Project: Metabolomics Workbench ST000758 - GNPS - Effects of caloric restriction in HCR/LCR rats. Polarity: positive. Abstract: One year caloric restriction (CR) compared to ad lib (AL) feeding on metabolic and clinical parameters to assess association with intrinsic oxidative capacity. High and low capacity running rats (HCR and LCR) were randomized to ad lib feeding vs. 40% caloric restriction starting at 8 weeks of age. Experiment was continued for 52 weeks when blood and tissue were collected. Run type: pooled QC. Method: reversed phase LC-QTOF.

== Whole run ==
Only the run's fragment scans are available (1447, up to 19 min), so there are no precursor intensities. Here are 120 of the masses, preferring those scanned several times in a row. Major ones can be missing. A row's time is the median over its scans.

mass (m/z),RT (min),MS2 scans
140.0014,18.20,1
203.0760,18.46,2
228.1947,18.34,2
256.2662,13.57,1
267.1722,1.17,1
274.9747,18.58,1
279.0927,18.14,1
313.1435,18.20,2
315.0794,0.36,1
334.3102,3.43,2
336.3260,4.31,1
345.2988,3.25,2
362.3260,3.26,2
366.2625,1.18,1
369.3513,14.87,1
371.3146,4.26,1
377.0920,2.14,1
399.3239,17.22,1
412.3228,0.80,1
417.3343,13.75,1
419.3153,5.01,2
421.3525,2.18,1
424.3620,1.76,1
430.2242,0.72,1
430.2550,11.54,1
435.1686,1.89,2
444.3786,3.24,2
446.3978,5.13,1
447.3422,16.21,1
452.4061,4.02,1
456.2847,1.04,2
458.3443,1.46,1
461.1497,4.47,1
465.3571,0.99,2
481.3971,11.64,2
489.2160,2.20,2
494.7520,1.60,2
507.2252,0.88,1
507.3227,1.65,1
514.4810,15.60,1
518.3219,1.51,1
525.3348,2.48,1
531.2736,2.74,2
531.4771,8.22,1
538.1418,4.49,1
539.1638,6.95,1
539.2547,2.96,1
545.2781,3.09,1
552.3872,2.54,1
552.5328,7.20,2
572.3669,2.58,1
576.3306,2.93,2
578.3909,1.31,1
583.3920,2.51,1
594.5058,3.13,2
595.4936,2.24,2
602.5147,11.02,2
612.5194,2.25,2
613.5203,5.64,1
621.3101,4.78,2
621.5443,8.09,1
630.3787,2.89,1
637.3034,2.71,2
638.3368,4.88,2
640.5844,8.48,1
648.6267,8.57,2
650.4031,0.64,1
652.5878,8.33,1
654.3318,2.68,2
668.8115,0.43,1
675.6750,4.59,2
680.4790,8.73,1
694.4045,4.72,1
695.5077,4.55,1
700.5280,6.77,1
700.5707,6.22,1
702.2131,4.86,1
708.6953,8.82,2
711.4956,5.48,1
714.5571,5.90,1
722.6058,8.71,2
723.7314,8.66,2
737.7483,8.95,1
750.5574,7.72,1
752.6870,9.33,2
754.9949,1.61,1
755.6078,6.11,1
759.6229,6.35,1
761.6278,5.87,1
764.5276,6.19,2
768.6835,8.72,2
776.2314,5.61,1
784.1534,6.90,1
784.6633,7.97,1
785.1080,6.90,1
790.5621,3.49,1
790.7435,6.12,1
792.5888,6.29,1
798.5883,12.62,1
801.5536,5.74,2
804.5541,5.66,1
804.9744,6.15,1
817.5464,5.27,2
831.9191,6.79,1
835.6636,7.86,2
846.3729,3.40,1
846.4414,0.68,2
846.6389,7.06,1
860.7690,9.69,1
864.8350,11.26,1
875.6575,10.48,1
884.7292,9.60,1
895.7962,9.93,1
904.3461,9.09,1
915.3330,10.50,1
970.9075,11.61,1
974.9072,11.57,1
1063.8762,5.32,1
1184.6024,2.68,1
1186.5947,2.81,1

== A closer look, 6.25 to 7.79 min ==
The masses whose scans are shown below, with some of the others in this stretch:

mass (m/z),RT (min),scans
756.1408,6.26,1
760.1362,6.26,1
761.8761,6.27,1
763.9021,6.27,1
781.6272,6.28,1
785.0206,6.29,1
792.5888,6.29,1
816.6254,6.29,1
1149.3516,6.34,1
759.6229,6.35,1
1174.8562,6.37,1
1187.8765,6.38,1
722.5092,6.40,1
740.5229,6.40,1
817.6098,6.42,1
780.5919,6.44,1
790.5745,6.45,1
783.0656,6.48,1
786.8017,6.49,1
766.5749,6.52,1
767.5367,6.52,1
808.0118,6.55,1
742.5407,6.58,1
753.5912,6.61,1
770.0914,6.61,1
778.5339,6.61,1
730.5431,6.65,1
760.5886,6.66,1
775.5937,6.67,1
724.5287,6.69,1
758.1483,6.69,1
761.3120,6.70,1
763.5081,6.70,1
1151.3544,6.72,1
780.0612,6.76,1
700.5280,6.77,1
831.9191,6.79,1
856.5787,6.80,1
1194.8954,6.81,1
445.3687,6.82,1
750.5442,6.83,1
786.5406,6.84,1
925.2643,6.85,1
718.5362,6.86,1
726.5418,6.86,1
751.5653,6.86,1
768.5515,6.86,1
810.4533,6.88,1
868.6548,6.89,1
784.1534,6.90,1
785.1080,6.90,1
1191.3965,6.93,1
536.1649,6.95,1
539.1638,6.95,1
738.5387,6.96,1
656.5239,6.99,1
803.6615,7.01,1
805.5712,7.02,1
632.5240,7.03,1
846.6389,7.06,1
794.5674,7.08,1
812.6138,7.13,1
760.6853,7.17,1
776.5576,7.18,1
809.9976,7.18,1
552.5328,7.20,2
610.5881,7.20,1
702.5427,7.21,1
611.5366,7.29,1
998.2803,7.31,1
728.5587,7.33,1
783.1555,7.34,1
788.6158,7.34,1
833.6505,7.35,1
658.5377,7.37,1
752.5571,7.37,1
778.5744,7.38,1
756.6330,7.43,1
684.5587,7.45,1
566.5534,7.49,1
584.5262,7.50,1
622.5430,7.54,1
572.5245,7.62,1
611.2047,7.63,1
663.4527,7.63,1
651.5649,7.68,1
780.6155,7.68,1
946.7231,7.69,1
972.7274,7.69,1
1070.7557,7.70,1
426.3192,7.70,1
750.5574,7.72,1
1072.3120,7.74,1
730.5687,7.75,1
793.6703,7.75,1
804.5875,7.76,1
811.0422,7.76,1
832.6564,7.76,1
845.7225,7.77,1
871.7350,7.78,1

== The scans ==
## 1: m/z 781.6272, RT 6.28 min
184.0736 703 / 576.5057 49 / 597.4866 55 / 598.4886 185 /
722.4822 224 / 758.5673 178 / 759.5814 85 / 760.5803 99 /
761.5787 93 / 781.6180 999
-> [M+H]+ of SM 40:4;O2, C45H85N2O6P.

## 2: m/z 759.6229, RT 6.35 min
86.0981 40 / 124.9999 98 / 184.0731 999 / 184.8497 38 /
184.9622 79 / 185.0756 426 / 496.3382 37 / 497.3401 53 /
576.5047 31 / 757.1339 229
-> Tentatively the lipid SM 37:3;O2 (C42H81N2O6P, [M+NH4]+). What was isolated is the M+1 isotope of that ion.

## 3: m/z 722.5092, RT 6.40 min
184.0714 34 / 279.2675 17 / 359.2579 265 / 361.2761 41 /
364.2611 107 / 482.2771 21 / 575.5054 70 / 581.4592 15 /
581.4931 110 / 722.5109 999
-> Ion formula C41H73NO7P+; adduct and structure open. Class: Glycerophospholipids.
Peak assignments:
- 722.5109 C41H73NO7P+ precursor
- 581.4931 C39H65O3+
- 581.4592 C38H61O4+
- 575.5054 C37H67O4+
- 364.2611 C18H39NO4P+
- 361.2761 C23H37O3+
- 359.2579 C23H35O3+
- 279.2675 C19H35O+

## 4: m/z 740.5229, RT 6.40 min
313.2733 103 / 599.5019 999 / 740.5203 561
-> Ion formula C41H75NO8P+; adduct and structure open. Class: Glycerophospholipids.
Peak assignments:
- 740.5203 C41H75NO8P+ precursor
- 599.5019 C39H67O4+
- 313.2733 C19H37O3+

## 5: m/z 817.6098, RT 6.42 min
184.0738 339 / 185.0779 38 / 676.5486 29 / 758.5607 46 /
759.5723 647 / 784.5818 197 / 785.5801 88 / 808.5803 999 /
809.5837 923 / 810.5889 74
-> Tentative composition C44H86N2O9P+.

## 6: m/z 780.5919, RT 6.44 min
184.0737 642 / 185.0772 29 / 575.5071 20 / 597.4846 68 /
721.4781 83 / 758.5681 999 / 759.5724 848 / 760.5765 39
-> Tentative composition C42H84N3NaO6P+. This ion alone may not settle the call.

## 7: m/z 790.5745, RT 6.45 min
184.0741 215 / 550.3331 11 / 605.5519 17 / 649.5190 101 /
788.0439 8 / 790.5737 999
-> ether phosphatidylcholine; PC O-38:7; C46H80NO7P; [M+H]+. Sum composition; the individual chains are not resolved.
Peak assignments:
- 790.5737 C46H81NO7P+ precursor
- 605.5519 C39H73O4+
- 550.3331 C30H49NO6P+
- 184.0741 C5H15NO4P+

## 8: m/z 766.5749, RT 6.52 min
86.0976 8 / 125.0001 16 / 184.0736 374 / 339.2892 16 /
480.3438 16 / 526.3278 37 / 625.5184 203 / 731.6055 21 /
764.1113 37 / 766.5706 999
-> [M+H]+ of PC O-36:5, C44H80NO7P (rule-based lipid annotation).
Peak assignments:
- 766.5706 C44H81NO7P+ precursor
- 526.3278 C28H49NO6P+
- 480.3438 C24H51NO6P+
- 339.2892 C21H39O3+
- 184.0736 C5H15NO4P+
- 125.0001 C2H6O4P+

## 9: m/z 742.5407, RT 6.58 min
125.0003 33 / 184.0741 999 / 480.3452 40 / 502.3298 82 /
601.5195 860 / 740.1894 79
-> Ion formula C41H77NO8P+; adduct and structure open. Class: Glycerophospholipids.
Peak assignments:
- 601.5195 C39H69O4+
- 502.3298 C26H49NO6P+
- 480.3452 C24H51NO6P+
- 184.0741 C5H15NO4P+

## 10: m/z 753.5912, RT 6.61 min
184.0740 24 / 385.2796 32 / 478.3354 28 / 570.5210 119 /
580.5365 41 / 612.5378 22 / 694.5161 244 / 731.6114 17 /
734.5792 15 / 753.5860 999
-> [M+Na]+ of SM 36:1;O2, C41H83N2O6P.
Peak assignments:
- 753.5860 C41H83N2NaO6P+ precursor
- 694.5161 C38H74NNaO6P+ (loss of C3H9N)

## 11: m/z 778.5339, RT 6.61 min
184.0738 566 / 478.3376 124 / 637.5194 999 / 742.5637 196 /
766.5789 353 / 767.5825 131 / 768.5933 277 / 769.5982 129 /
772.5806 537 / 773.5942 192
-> Level 4: C44H77NO8P+.
Peak assignments:
- 637.5194 C42H69O4+
- 184.0738 C5H15NO4P+

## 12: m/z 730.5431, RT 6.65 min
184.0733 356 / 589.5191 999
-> Tentative composition C40H77NO8P+. Class: Glycerophospholipids.
Peak assignments:
- 589.5191 C38H69O4+
- 184.0733 C5H15NO4P+

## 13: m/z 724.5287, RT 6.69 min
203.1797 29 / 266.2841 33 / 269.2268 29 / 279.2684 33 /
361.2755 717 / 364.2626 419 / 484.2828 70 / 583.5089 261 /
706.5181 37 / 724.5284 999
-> Tentatively the lipid PE O-36:5 (C41H74NO7P, [M+H]+).
Peak assignments:
- 724.5284 C41H75NO7P+ precursor
- 706.5181 C41H73NO6P+ (loss of H2O)
- 583.5089 C39H67O3+
- 484.2828 C25H43NO6P+
- 361.2755 C23H37O3+
- 279.2684 C19H35O+
- 266.2841 C18H36N+
- 203.1797 C15H23+

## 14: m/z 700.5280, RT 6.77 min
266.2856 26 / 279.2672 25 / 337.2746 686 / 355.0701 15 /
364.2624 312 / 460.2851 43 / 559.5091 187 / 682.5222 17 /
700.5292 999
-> Tentatively the lipid PE O-34:3 (C39H74NO7P, [M+H]+).
Peak assignments:
- 700.5292 C39H75NO7P+ precursor
- 559.5091 C37H67O3+
- 460.2851 C23H43NO6P+
- 337.2746 C21H37O3+

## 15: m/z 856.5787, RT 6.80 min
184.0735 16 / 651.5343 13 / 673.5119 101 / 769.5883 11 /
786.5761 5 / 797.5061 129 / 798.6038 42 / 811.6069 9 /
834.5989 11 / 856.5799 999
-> C48H84NNaO8P+; most likely C48H84NO8P as [M+Na]+. No structure assigned. Class: Glycerophospholipids.
Peak assignments:
- 856.5799 C48H84NNaO8P+ precursor
- 797.5061 C45H75NaO8P+ (loss of C3H9N)

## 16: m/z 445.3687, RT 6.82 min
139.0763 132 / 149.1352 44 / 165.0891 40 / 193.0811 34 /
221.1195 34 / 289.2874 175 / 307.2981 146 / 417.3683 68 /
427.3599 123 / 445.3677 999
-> Ion formula C29H49O3+; adduct and structure open. This scan alone may not settle the call.

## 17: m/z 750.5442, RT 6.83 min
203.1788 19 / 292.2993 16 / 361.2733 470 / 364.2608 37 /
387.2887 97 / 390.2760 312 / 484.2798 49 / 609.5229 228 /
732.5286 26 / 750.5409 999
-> C43H77NO7P+; most likely C43H76NO7P as [M+H]+. No structure assigned. Class: Glycerophospholipids.
Peak assignments:
- 750.5409 C43H77NO7P+ precursor
- 390.2760 C20H41NO4P+
- 387.2887 C25H39O3+
- 364.2608 C18H39NO4P+
- 361.2733 C23H37O3+
- 203.1788 C15H23+

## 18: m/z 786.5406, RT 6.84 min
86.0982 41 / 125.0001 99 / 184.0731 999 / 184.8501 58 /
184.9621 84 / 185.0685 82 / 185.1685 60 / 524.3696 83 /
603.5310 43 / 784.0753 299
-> Tentatively the lipid PC O-38:9 (C46H76NO7P, [M+H]+).
Peak assignments:
- 184.0731 C5H15NO4P+
- 125.0001 C2H6O4P+

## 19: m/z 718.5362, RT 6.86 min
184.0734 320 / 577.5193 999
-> Ion formula C39H77NO8P+; adduct and structure open. Class: Glycerophospholipids.
Peak assignments:
- 577.5193 C37H69O4+
- 184.0734 C5H15NO4P+

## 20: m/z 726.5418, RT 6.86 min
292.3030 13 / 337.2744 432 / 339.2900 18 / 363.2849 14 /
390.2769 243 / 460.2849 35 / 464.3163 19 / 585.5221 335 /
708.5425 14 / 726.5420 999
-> [M+H]+ of PE O-36:4, C41H76NO7P.
Peak assignments:
- 726.5420 C41H77NO7P+ precursor
- 585.5221 C39H69O3+
- 464.3163 C23H47NO6P+
- 460.2849 C23H43NO6P+
- 390.2769 C20H41NO4P+
- 339.2900 C21H39O3+
- 337.2744 C21H37O3+

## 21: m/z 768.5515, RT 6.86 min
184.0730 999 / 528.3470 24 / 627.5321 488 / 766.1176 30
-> Ion formula C43H79NO8P+; adduct and structure open. Class: Glycerophospholipids.
Peak assignments:
- 627.5321 C41H71O4+
- 184.0730 C5H15NO4P+

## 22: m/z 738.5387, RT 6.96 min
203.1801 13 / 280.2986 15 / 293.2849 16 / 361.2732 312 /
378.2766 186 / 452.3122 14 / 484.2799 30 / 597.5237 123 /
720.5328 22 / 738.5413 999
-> C42H77NO7P+; most likely C42H76NO7P as [M+H]+. No structure assigned. Class: Glycerophospholipids.
Peak assignments:
- 738.5413 C42H77NO7P+ precursor
- 720.5328 C42H75NO6P+ (loss of H2O)
- 597.5237 C40H69O3+
- 484.2799 C25H43NO6P+
- 452.3122 C22H47NO6P+
- 378.2766 C19H41NO4P+
- 361.2732 C23H37O3+
- 293.2849 C20H37O+
- 280.2986 C19H38N+
- 203.1801 C15H23+

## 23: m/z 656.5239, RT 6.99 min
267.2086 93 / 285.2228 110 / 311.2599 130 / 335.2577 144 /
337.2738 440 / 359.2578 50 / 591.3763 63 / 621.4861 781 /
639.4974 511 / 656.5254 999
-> diacylglycerol; DG 38:7; C41H66O5; [M+NH4]+. Sum composition; the individual chains are not resolved.
Peak assignments:
- 656.5254 C41H70NO5+ precursor
- 639.4974 C41H67O5+ (loss of NH3)
- 621.4861 C41H65O4+ (loss of H2O + NH3)
- 359.2578 C23H35O3+
- 337.2738 C21H37O3+
- 335.2577 C21H35O3+
- 311.2599 C19H35O3+
- 285.2228 C20H29O+

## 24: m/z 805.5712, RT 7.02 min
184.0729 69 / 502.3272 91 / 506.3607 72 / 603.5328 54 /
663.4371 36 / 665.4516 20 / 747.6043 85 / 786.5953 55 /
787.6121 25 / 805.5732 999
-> Tentative composition C42H82N2O10P+. This ion alone may not settle the call.
Peak assignments:
- 805.5732 C42H82N2O10P+ precursor
- 665.4516 C33H66N2O9P+
- 663.4371 C33H64N2O9P+
- 506.3607 C26H53NO6P+
- 184.0729 C5H15NO4P+

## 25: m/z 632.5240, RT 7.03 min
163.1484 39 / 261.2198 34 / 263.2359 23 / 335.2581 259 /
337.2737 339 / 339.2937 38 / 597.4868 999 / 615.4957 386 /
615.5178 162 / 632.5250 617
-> The fragments point to diacylglycerol: DG 18:2_18:3, C39H66O5, [M+NH4]+. Double-bond positions are not determined.
Peak assignments:
- 632.5250 C39H70NO5+ precursor
- 615.4957 C39H67O5+ (loss of NH3)
- 597.4868 C39H65O4+ (loss of H2O + NH3)
- 337.2737 C21H37O3+
- 335.2581 C21H35O3+

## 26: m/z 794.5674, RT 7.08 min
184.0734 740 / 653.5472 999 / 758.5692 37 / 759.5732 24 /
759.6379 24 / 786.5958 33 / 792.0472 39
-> Tentative composition C45H81NO8P+.

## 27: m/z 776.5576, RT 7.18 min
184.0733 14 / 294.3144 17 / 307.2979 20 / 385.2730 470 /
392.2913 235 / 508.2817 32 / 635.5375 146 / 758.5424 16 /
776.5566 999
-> Tentatively the lipid PE O-40:7 (C45H78NO7P, [M+H]+).
Peak assignments:
- 776.5566 C45H79NO7P+ precursor
- 508.2817 C27H43NO6P+
- 392.2913 C20H43NO4P+

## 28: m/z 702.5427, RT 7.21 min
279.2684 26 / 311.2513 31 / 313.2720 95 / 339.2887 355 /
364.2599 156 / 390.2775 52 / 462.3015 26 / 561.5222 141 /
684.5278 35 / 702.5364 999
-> Level 3: C39H76NO7P | [M+H]+ | PE O-34:2 or isomer. Only the total of carbons and double bonds is known. (ether phosphatidylethanolamine).
Peak assignments:
- 702.5364 C39H77NO7P+ precursor
- 390.2775 C20H41NO4P+
- 364.2599 C18H39NO4P+
- 339.2887 C21H39O3+

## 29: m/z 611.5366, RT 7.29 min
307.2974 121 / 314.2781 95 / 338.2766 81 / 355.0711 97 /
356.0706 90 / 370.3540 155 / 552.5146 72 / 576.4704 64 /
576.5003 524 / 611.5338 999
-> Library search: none. No confident formula. Precursor loses H2O + NH3 to 576.5003.

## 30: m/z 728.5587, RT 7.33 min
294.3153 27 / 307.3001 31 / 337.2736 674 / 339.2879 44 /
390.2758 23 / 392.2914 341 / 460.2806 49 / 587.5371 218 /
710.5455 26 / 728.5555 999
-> Tentatively the lipid PE O-36:3 (C41H78NO7P, [M+H]+).
Peak assignments:
- 728.5555 C41H79NO7P+ precursor
- 587.5371 C39H71O3+
- 460.2806 C23H43NO6P+
- 392.2914 C20H43NO4P+
- 339.2879 C21H39O3+
- 337.2736 C21H37O3+
- 307.3001 C21H39O+
- 294.3153 C20H40N+

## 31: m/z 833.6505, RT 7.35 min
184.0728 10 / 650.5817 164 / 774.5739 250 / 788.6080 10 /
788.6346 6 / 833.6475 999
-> [M+Na]+ of SM 42:3;O2, C47H91N2O6P.
Peak assignments:
- 833.6475 C47H91N2NaO6P+ precursor
- 774.5739 C44H82NNaO6P+ (loss of C3H9N)

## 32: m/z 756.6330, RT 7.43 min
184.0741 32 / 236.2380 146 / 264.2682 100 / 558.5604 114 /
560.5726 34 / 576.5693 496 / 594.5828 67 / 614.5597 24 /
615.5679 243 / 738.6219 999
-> C44H86NO8+; most likely C44H85NO8 as [M+H]+. No structure assigned. Class: Sphingolipids.
Peak assignments:
- 738.6219 C44H84NO7+ (loss of H2O)
- 594.5828 C38H76NO3+
- 576.5693 C38H74NO2+
- 558.5604 C38H72NO+
- 264.2682 C18H34N+
- 236.2380 C16H30N+

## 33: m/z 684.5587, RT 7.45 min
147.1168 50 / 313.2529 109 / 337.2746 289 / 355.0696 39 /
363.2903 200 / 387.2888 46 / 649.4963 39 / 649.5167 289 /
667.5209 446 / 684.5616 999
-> Ion formula C43H74NO5+; adduct and structure open. Class: Glycerolipids.
Peak assignments:
- 684.5616 C43H74NO5+ precursor
- 649.5167 C43H69O4+ (loss of H2O + NH3)
- 387.2888 C25H39O3+
- 363.2903 C23H39O3+
- 337.2746 C21H37O3+
- 313.2529 C22H33O+
- 147.1168 C11H15+

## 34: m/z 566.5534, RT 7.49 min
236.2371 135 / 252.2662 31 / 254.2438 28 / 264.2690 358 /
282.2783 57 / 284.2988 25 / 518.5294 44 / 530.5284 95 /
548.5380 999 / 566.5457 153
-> C36H72NO3+; most likely C36H71NO3 as [M+H]+. No structure assigned. Class: Sphingolipids.
Peak assignments:
- 566.5457 C36H72NO3+ precursor
- 548.5380 C36H70NO2+ (loss of H2O)
- 530.5284 C36H68NO+ (loss of 2 H2O)
- 518.5294 C35H68NO+ (loss of CH4O2)
- 282.2783 C18H36NO+
- 264.2690 C18H34N+
- 236.2371 C16H30N+

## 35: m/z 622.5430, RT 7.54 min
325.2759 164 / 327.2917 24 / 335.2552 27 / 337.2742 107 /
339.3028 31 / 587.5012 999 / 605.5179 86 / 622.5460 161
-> Tentative composition C38H72NO5+.
Peak assignments:
- 622.5460 C38H72NO5+ precursor
- 605.5179 C38H69O5+ (loss of NH3)
- 587.5012 C38H67O4+ (loss of H2O + NH3)
- 337.2742 C21H37O3+
- 325.2759 C20H37O3+

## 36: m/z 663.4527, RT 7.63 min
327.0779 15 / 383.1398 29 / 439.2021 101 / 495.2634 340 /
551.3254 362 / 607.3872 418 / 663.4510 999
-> Tentative composition C42H64O4P+. This ion alone may not settle the call.

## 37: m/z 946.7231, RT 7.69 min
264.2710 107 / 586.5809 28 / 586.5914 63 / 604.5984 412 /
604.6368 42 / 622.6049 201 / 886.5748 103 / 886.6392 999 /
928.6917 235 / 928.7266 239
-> Ion formula C52H100NO13+; adduct and structure open. Class: Sphingolipids.
Peak assignments:
- 928.6917 C52H96O13+•
- 886.6392 C49H90O13+•
- 604.6368 C41H82NO+
- 586.5914 C40H76NO+

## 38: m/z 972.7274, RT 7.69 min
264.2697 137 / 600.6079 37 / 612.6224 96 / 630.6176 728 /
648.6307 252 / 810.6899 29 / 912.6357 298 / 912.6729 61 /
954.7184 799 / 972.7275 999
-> Tentative: Hex2Cer 18:1;O2/24:1 (C54H101NO13, [M+H]+). Class: dihexosylceramide.
Peak assignments:
- 972.7275 C54H102NO13+ precursor
- 648.6307 C42H82NO3+
- 600.6079 C41H78NO+
- 264.2697 C18H34N+

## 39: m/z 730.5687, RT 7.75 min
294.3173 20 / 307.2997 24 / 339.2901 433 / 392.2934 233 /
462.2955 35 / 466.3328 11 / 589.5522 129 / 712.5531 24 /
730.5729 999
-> Tentatively the lipid PE O-36:2 (C41H80NO7P, [M+H]+).
Peak assignments:
- 730.5729 C41H81NO7P+ precursor
- 339.2901 C21H39O3+
- 307.2997 C21H39O+
- 294.3173 C20H40N+

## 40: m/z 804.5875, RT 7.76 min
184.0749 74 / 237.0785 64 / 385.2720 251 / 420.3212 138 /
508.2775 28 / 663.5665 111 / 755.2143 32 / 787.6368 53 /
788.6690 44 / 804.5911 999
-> Ion formula C47H83NO7P+; adduct and structure open. Class: Glycerophospholipids.
Peak assignments:
- 804.5911 C47H83NO7P+ precursor
- 237.0785 C15H11NO2+•

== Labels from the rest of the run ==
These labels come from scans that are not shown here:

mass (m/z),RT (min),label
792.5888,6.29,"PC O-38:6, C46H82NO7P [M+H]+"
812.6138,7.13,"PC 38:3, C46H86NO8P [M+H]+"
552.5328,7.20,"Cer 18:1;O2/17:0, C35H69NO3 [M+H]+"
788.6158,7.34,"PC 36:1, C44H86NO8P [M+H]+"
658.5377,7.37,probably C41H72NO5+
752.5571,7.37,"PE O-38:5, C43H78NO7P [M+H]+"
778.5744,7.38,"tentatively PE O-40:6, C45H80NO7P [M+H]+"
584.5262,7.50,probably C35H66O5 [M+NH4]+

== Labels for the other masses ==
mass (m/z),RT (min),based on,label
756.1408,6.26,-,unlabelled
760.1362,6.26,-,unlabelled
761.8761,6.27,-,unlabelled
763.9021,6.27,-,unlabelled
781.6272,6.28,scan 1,"likely SM 40:4;O2, C45H85N2O6P [M+H]+"
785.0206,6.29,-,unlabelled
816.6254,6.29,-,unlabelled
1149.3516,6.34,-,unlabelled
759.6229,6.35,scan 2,perhaps an isotope peak of C42H85N3O6P+
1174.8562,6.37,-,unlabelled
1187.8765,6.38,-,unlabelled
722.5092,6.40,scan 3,C41H73NO7P+
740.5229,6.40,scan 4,C41H75NO8P+
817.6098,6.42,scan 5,tentatively C44H86N2O9P+
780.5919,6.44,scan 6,tentatively C42H84N3NaO6P+
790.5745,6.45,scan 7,"PC O-38:7, C46H80NO7P [M+H]+"
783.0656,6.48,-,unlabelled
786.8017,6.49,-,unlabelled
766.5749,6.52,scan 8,"PC O-36:5, C44H80NO7P [M+H]+"
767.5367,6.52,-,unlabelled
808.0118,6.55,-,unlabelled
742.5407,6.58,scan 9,C41H77NO8P+
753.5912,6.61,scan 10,"SM 36:1;O2, C41H83N2O6P [M+Na]+"
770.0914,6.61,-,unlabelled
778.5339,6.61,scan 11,C44H77NO8P+
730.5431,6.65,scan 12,tentatively C40H77NO8P+
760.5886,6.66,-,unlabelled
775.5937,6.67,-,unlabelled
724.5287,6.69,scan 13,"tentatively PE O-36:5, C41H74NO7P [M+H]+"
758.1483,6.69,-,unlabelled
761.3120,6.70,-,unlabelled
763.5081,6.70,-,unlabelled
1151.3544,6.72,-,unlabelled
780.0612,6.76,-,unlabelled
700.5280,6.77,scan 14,"tentatively PE O-34:3, C39H74NO7P [M+H]+"
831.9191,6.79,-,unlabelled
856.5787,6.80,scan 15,probably C48H84NO8P [M+Na]+
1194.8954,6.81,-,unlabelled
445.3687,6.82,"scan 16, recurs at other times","probably C29H49O3+ (perhaps background, or a peak's tail)"
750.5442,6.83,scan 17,probably C43H76NO7P [M+H]+
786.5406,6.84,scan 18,"tentatively PC O-38:9, C46H76NO7P [M+H]+"
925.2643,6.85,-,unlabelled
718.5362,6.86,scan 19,C39H77NO8P+
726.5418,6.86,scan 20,"PE O-36:4, C41H76NO7P [M+H]+"
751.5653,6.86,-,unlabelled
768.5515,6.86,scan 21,C43H79NO8P+
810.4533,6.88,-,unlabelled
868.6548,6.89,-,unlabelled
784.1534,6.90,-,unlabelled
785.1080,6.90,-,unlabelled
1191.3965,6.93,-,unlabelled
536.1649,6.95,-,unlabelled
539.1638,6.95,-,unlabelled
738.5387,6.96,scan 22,probably C42H76NO7P [M+H]+
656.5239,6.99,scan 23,"DG 38:7, C41H66O5 [M+NH4]+"
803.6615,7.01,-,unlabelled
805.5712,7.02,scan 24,tentatively C42H82N2O10P+
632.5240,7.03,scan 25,"DG 18:2_18:3, C39H66O5 [M+NH4]+"
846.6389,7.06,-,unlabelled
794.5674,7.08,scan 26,tentatively C45H81NO8P+
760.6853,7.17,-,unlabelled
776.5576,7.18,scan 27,"tentatively PE O-40:7, C45H78NO7P [M+H]+"
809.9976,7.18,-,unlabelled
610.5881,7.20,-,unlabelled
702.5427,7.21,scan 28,"tentatively PE O-34:2 or an isomer, C39H76NO7P [M+H]+"
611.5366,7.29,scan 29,unlabelled
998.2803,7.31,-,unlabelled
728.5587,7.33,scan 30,"tentatively PE O-36:3, C41H78NO7P [M+H]+"
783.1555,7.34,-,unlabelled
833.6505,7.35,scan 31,"SM 42:3;O2, C47H91N2O6P [M+Na]+"
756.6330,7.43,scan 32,probably C44H85NO8 [M+H]+
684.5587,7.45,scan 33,C43H74NO5+
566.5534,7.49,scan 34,probably C36H71NO3 [M+H]+
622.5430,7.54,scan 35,tentatively C38H72NO5+
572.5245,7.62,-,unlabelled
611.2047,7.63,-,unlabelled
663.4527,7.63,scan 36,tentatively C42H64O4P+
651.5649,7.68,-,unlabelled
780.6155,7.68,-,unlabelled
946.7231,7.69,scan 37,C52H100NO13+
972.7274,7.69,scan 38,"tentatively Hex2Cer 18:1;O2/24:1 or an isomer, C54H101NO13 [M+H]+"
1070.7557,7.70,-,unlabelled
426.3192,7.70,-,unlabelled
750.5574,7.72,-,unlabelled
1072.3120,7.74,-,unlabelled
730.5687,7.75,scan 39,"tentatively PE O-36:2, C41H80NO7P [M+H]+"
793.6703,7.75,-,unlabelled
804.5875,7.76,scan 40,C47H83NO7P+
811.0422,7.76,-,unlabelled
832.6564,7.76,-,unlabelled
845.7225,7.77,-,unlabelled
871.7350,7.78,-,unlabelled